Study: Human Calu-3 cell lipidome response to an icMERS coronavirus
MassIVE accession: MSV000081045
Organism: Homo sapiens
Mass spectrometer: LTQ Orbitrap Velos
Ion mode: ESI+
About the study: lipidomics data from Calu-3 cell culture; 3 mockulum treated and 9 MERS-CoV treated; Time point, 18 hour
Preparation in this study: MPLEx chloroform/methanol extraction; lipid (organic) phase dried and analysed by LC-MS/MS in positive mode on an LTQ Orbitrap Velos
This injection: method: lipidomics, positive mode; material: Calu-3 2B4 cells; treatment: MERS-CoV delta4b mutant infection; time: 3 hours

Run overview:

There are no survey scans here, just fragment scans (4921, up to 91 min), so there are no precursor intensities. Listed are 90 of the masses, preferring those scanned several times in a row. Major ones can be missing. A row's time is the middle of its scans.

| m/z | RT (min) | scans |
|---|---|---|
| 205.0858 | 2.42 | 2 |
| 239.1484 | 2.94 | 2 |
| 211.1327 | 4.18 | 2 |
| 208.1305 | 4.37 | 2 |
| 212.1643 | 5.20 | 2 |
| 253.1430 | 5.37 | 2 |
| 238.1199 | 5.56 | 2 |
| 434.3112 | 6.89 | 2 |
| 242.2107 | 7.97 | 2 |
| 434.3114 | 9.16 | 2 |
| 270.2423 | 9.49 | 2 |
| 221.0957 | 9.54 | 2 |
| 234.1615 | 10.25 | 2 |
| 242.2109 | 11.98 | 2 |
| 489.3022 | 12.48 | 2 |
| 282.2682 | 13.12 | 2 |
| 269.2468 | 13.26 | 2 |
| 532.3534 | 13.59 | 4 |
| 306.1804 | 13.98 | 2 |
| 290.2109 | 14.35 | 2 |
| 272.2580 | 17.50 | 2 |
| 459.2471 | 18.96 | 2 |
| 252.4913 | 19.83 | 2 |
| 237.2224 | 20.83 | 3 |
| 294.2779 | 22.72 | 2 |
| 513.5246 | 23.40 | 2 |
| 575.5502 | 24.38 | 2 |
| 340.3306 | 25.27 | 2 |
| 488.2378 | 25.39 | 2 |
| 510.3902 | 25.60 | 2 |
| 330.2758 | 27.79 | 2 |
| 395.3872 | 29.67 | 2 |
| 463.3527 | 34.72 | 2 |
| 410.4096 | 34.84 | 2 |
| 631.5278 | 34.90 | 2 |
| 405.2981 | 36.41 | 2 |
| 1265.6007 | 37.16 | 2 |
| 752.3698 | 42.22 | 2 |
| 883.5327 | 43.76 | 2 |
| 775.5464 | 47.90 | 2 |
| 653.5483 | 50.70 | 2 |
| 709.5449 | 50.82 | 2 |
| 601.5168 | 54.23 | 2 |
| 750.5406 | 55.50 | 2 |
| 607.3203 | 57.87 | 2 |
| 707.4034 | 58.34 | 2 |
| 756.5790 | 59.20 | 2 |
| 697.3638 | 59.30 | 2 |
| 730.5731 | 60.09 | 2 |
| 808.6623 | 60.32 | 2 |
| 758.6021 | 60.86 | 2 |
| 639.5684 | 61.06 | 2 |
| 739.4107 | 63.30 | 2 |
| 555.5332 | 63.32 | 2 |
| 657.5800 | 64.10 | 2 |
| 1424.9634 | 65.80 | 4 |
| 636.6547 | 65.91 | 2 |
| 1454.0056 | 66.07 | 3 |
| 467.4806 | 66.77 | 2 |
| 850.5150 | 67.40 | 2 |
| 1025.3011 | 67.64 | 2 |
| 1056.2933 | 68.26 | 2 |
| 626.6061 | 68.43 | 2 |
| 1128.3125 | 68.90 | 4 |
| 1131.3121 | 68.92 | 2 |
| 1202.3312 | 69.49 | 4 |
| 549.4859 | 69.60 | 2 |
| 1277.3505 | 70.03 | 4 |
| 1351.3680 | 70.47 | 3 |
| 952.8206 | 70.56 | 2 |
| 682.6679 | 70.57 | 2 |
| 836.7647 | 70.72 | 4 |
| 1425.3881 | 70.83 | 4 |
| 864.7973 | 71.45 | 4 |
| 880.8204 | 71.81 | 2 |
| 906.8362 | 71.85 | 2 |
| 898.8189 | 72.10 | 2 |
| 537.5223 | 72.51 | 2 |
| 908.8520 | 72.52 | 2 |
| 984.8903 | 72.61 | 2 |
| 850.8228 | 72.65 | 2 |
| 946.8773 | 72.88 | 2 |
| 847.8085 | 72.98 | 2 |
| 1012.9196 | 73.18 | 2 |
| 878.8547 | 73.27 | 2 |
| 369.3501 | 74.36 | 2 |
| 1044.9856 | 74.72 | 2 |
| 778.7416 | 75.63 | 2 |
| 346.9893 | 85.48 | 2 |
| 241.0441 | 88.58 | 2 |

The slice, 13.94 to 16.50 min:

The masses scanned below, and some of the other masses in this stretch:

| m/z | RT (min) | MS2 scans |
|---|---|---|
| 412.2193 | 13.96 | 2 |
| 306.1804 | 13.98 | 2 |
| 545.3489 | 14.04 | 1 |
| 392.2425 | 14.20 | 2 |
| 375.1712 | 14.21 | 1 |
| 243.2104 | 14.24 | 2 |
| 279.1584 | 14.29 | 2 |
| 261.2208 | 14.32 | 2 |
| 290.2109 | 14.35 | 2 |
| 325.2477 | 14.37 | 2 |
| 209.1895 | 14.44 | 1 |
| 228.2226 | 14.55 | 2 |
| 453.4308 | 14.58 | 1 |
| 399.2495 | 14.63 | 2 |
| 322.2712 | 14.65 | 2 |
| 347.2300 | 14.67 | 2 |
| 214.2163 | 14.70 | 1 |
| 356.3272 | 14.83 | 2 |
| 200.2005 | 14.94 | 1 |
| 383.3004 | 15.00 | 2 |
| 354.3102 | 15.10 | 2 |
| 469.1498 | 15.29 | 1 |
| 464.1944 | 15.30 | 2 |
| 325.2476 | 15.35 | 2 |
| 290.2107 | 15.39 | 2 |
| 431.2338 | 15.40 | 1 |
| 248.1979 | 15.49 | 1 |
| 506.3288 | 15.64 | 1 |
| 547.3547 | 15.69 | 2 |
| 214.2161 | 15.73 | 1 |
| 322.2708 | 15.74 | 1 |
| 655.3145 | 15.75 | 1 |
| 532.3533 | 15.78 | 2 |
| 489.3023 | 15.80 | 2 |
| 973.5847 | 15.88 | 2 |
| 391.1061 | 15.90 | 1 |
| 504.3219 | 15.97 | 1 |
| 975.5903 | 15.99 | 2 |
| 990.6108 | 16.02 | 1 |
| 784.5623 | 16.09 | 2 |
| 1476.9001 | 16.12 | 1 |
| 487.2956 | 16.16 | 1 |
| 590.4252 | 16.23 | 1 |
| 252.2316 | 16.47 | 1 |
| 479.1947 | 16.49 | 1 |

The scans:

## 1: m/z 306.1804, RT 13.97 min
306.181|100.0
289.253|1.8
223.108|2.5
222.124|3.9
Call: Ion formula probably C16H24N3O3+. This scan alone may not settle the call.
Assigned peaks:
- 306.181 = precursor
- 223.108 = C11H15N2O3+ (C5H9N lost)
- 222.124 = C11H16N3O2+ (C5H8O lost)

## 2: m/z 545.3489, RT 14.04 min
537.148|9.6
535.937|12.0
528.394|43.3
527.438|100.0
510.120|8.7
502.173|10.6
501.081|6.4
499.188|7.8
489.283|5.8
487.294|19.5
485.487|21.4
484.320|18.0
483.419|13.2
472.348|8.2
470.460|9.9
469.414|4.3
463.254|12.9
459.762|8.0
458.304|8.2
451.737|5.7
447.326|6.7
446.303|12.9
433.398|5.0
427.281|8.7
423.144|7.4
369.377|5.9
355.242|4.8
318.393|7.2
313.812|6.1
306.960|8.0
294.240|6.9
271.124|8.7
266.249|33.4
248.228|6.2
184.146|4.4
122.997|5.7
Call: Ion formula probably C31H50N2O4P+. Another ion of the same compound would help confirm this. Some main peaks are unassigned, so the spectrum may be mixed.

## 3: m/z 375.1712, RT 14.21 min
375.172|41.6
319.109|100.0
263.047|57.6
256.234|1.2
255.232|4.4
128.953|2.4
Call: Candidate ion formulas, none certain: C21H28O4P+, score 0.47. Precursor loses C4H8 to 319.109.

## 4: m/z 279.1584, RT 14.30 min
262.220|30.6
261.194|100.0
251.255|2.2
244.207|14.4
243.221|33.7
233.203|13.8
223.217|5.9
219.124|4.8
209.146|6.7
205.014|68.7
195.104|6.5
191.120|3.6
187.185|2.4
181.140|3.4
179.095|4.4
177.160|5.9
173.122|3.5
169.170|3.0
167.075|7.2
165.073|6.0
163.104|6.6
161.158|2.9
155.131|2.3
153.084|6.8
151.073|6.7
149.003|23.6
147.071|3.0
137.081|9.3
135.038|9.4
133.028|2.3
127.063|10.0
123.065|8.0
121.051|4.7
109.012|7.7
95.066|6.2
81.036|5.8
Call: Ion formula probably C16H23O4+. Some main peaks are unassigned, so the spectrum may be mixed.

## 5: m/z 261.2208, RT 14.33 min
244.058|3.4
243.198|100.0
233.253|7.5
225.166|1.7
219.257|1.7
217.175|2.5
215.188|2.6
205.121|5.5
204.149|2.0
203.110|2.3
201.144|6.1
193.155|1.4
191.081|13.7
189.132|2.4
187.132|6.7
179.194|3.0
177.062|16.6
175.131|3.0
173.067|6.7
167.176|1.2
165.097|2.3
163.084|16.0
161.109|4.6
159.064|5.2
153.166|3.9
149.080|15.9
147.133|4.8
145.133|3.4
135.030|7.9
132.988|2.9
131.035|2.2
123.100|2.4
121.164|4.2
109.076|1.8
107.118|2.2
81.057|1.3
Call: Composition C18H29O+; not identified further. This scan alone may not settle the call. Some main peaks are unassigned, so the spectrum may be mixed.

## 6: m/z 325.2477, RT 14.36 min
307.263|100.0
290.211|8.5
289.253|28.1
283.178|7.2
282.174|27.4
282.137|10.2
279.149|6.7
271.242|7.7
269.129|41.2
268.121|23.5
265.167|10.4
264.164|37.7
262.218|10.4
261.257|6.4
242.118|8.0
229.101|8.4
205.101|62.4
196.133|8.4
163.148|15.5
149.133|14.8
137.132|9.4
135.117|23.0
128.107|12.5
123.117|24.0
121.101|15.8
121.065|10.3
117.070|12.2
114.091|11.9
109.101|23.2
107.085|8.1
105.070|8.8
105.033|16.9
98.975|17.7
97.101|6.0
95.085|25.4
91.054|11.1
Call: Ion formula probably C18H33N2O3+. This scan alone may not settle the call.

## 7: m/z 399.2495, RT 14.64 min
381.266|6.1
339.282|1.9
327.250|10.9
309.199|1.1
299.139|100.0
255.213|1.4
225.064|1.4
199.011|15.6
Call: Composition C18H40O7P+; not identified further. This scan alone may not settle the call. Some main peaks are unassigned, so the spectrum may be mixed.

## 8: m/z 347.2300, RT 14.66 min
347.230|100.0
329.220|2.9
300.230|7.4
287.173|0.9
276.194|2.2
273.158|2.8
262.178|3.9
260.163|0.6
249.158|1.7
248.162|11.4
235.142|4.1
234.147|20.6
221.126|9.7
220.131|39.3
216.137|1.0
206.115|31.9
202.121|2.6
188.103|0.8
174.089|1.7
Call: Ion formula probably C18H32N2NaO3+.
Assigned peaks:
- 347.230 = precursor
- 329.220 = C18H30N2NaO2+ (H2O lost)
- 276.194 = C15H27NNaO2+ (C3H5NO lost)
- 273.158 = C14H22N2NaO2+ (C4H10O lost)
- 262.178 = C14H25NNaO2+ (C4H7NO lost)
- 249.158 = C12H22N2NaO2+ (C6H10O lost)
- 248.162 = C13H23NNaO2+ (C5H9NO lost)
- 235.142 = C11H20N2NaO2+
- 234.147 = C12H21NNaO2+
- 221.126 = C10H18N2NaO2+
- 220.131 = C11H19NNaO2+
- 206.115 = C10H17NNaO2+
- 202.121 = C11H17NNaO+
- 174.089 = C9H13NNaO+

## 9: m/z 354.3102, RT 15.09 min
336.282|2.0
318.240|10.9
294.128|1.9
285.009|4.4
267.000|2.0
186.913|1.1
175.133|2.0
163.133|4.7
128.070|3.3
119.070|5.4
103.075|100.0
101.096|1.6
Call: Likely siloxane background ion. This scan alone may not settle the call.

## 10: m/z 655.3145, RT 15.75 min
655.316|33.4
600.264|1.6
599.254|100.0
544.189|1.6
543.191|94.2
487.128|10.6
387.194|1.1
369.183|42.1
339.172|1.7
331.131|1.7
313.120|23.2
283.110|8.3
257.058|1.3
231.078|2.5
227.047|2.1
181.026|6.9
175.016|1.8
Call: Candidate ion formulas, none certain: C40H44N2NaO5+, score 0.23. Precursor loses C4H8 to 599.254.

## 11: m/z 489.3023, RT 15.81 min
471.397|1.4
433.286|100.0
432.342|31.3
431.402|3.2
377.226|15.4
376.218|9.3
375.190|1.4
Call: Ion formula probably C29H44O4P+. The selected precursor is its M+2 isotope peak.

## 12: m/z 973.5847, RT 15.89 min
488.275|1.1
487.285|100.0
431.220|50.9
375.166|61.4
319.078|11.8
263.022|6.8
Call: Ion formula probably C58H87O8P2+. This scan alone may not settle the call.

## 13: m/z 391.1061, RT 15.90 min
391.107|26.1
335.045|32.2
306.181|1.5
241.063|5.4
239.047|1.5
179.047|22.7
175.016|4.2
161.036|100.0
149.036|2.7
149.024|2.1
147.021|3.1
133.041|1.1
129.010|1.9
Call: Likely metal adduct ion.

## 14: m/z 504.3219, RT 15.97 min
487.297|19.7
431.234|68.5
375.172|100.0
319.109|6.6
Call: Ion formula probably C29H47NO4P+.
Assigned peaks:
- 487.297 = C29H44O4P+ (NH3 lost)
- 431.234 = C25H36O4P+ (C4H11N lost)
- 375.172 = C21H28O4P+
- 319.109 = C17H20O4P+
Candidates for C29H43O4P [M+NH4]+, with the chance of each:
- CC(C)(C)c1cc2c(c(C(C)(C)C)c1)OP(=O)(O)Oc1c(cc(C(C)(C)C)cc1C(C)(C)C)C2, p=47%
- none of these, p=53%

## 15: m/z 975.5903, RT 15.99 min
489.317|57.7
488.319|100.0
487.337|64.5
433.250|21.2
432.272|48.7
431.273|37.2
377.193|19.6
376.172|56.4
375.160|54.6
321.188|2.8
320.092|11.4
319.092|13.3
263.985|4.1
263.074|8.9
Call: Ion formula probably C58H87O8P2+. The selected precursor is its M+2 isotope peak.

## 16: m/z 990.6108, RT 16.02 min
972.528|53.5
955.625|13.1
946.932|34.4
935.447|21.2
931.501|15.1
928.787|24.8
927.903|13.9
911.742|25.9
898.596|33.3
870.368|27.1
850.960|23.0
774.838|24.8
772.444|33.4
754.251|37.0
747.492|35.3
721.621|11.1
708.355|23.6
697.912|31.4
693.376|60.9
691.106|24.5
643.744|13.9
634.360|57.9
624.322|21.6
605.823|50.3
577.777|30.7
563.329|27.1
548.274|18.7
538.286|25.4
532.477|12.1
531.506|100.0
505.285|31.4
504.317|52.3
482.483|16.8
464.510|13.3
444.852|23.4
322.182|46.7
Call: Ion formula probably C58H90NO8P2+. Another ion of the same compound would help confirm this.

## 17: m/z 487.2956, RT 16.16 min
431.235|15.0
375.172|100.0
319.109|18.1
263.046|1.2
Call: [M+H]+ of C29H43O4P; best candidate, uncertain: CC(C)(C)c1cc2c(c(C(C)(C)C)c1)OP(=O)(O)Oc1c(cc(C(C)(C)C)cc1C(C)(C)C)C2. Class: Organic phosphoric acids and derivatives.
Assigned peaks:
- 431.235 = C25H36O4P+ (C4H8 lost)
- 375.172 = C21H28O4P+
- 319.109 = C17H20O4P+
Candidates for C29H43O4P [M+H]+, with the chance of each:
- CC(C)(C)c1cc2c(c(C(C)(C)C)c1)OP(=O)(O)Oc1c(cc(C(C)(C)C)cc1C(C)(C)C)C2, p=54%
- CC(C)(C)c1ccc2c(C(C)(C)C)c1Cc1c(C(C)(C)C)ccc(c1C(C)(C)C)OP(=O)(O)O2, p=4%
- COP1(=O)Oc2c(cc(C(C)(C)C)cc2C(C)(C)C)-c2cc(C(C)(C)C)cc(C(C)(C)C)c2O1, p=4%
- CC(C)(C)c1cc2c(c(C(C)(C)C)c1)Cc1c(cc(C(C)(C)C)cc1C(C)(C)C)OP(=O)(O)O2, p=4%
- none of these, p=34%

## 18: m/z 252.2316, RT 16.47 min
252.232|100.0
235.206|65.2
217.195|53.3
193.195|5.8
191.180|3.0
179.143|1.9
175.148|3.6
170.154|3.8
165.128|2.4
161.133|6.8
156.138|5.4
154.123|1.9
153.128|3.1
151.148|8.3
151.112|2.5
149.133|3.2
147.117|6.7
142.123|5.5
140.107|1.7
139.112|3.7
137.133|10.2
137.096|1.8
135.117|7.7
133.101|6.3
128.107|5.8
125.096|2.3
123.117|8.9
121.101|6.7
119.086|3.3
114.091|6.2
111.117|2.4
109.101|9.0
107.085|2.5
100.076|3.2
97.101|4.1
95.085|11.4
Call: Composition C16H30NO+; not identified further. Class: Fatty Acyls.
Assigned peaks:
- 252.232 = precursor
- 235.206 = C16H27O+ (NH3 lost)
- 217.195 = C16H25+ (H2O + NH3 lost)
- 193.195 = C14H25+ (C2H5NO lost)
- 191.180 = C14H23+ (C2H7NO lost)
- 175.148 = C13H19+
- 170.154 = C10H20NO+ (C6H10 lost)
- 156.138 = C9H18NO+ (C7H12 lost)
- 153.128 = C10H17O+ (C6H13N lost)
- 151.148 = C11H19+
- 149.133 = C11H17+
- 142.123 = C8H16NO+
- 139.112 = C9H15O+
- 137.133 = C10H17+
- 135.117 = C10H15+
- 133.101 = C10H13+
- 128.107 = C7H14NO+
- 123.117 = C9H15+
- 121.101 = C9H13+
- 119.086 = C9H11+
- 114.091 = C6H12NO+
- 109.101 = C8H13+
- 100.076 = C5H10NO+
- 97.101 = C7H13+
- 95.085 = C7H11+

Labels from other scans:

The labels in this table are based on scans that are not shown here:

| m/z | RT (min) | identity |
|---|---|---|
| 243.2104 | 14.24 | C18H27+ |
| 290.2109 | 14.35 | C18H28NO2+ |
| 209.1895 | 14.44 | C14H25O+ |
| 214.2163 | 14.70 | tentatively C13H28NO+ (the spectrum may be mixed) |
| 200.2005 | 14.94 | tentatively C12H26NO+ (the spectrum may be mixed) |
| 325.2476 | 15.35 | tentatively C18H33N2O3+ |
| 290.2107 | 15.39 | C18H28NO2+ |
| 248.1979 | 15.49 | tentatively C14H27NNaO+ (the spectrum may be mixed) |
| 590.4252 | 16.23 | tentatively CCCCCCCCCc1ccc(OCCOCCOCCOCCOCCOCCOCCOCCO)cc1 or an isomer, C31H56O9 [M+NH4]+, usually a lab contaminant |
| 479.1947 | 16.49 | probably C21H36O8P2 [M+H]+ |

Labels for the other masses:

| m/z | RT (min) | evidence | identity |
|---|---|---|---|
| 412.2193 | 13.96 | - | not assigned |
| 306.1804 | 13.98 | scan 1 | tentatively C16H24N3O3+ |
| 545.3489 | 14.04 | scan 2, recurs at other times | tentatively C31H50N2O4P+ (the spectrum may be mixed) (perhaps background, or a peak's tail) |
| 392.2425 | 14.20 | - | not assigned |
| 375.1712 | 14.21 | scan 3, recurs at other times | not assigned (perhaps background, or a peak's tail) |
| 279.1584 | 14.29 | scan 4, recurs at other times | tentatively C16H23O4+ (the spectrum may be mixed) (perhaps background, or a peak's tail) |
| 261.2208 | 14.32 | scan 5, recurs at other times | probably C18H29O+ (the spectrum may be mixed) (perhaps background, or a peak's tail) |
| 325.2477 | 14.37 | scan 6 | tentatively C18H33N2O3+ |
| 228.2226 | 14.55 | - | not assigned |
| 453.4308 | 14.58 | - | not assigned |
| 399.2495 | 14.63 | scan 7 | probably C18H40O7P+ (the spectrum may be mixed) |
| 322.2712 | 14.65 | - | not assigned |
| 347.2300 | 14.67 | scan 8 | tentatively C18H32N2NaO3+ |
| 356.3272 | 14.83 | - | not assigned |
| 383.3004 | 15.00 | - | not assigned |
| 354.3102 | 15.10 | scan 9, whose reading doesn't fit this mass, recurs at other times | not assigned (perhaps background, or a peak's tail) |
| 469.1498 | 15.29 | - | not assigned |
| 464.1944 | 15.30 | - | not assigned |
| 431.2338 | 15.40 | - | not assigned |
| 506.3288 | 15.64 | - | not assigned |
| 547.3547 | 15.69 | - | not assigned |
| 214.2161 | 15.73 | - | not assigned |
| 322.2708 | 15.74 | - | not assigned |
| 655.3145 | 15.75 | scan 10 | not assigned |
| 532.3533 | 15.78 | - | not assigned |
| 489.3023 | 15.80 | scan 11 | perhaps an isotope peak of C29H44O4P+ |
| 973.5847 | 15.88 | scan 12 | tentatively C58H87O8P2+ |
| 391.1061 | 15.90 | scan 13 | probably a metal adduct ion |
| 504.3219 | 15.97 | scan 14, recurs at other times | tentatively C29H47NO4P+ (perhaps background, or a peak's tail) |
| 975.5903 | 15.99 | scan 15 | perhaps an isotope peak of C58H87O8P2+ |
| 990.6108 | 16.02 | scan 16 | tentatively C58H90NO8P2+ |
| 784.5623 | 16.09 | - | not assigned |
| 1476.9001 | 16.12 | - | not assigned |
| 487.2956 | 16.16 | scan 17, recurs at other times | tentatively CC(C)(C)c1cc2c(c(C(C)(C)C)c1)OP(=O)(O)Oc1c(cc(C(C)(C)C)cc1C(C)(C)C)C2, C29H43O4P [M+H]+, usually a lab contaminant (perhaps background, or a peak's tail) |
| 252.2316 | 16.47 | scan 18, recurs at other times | C16H30NO+ (perhaps background, or a peak's tail) |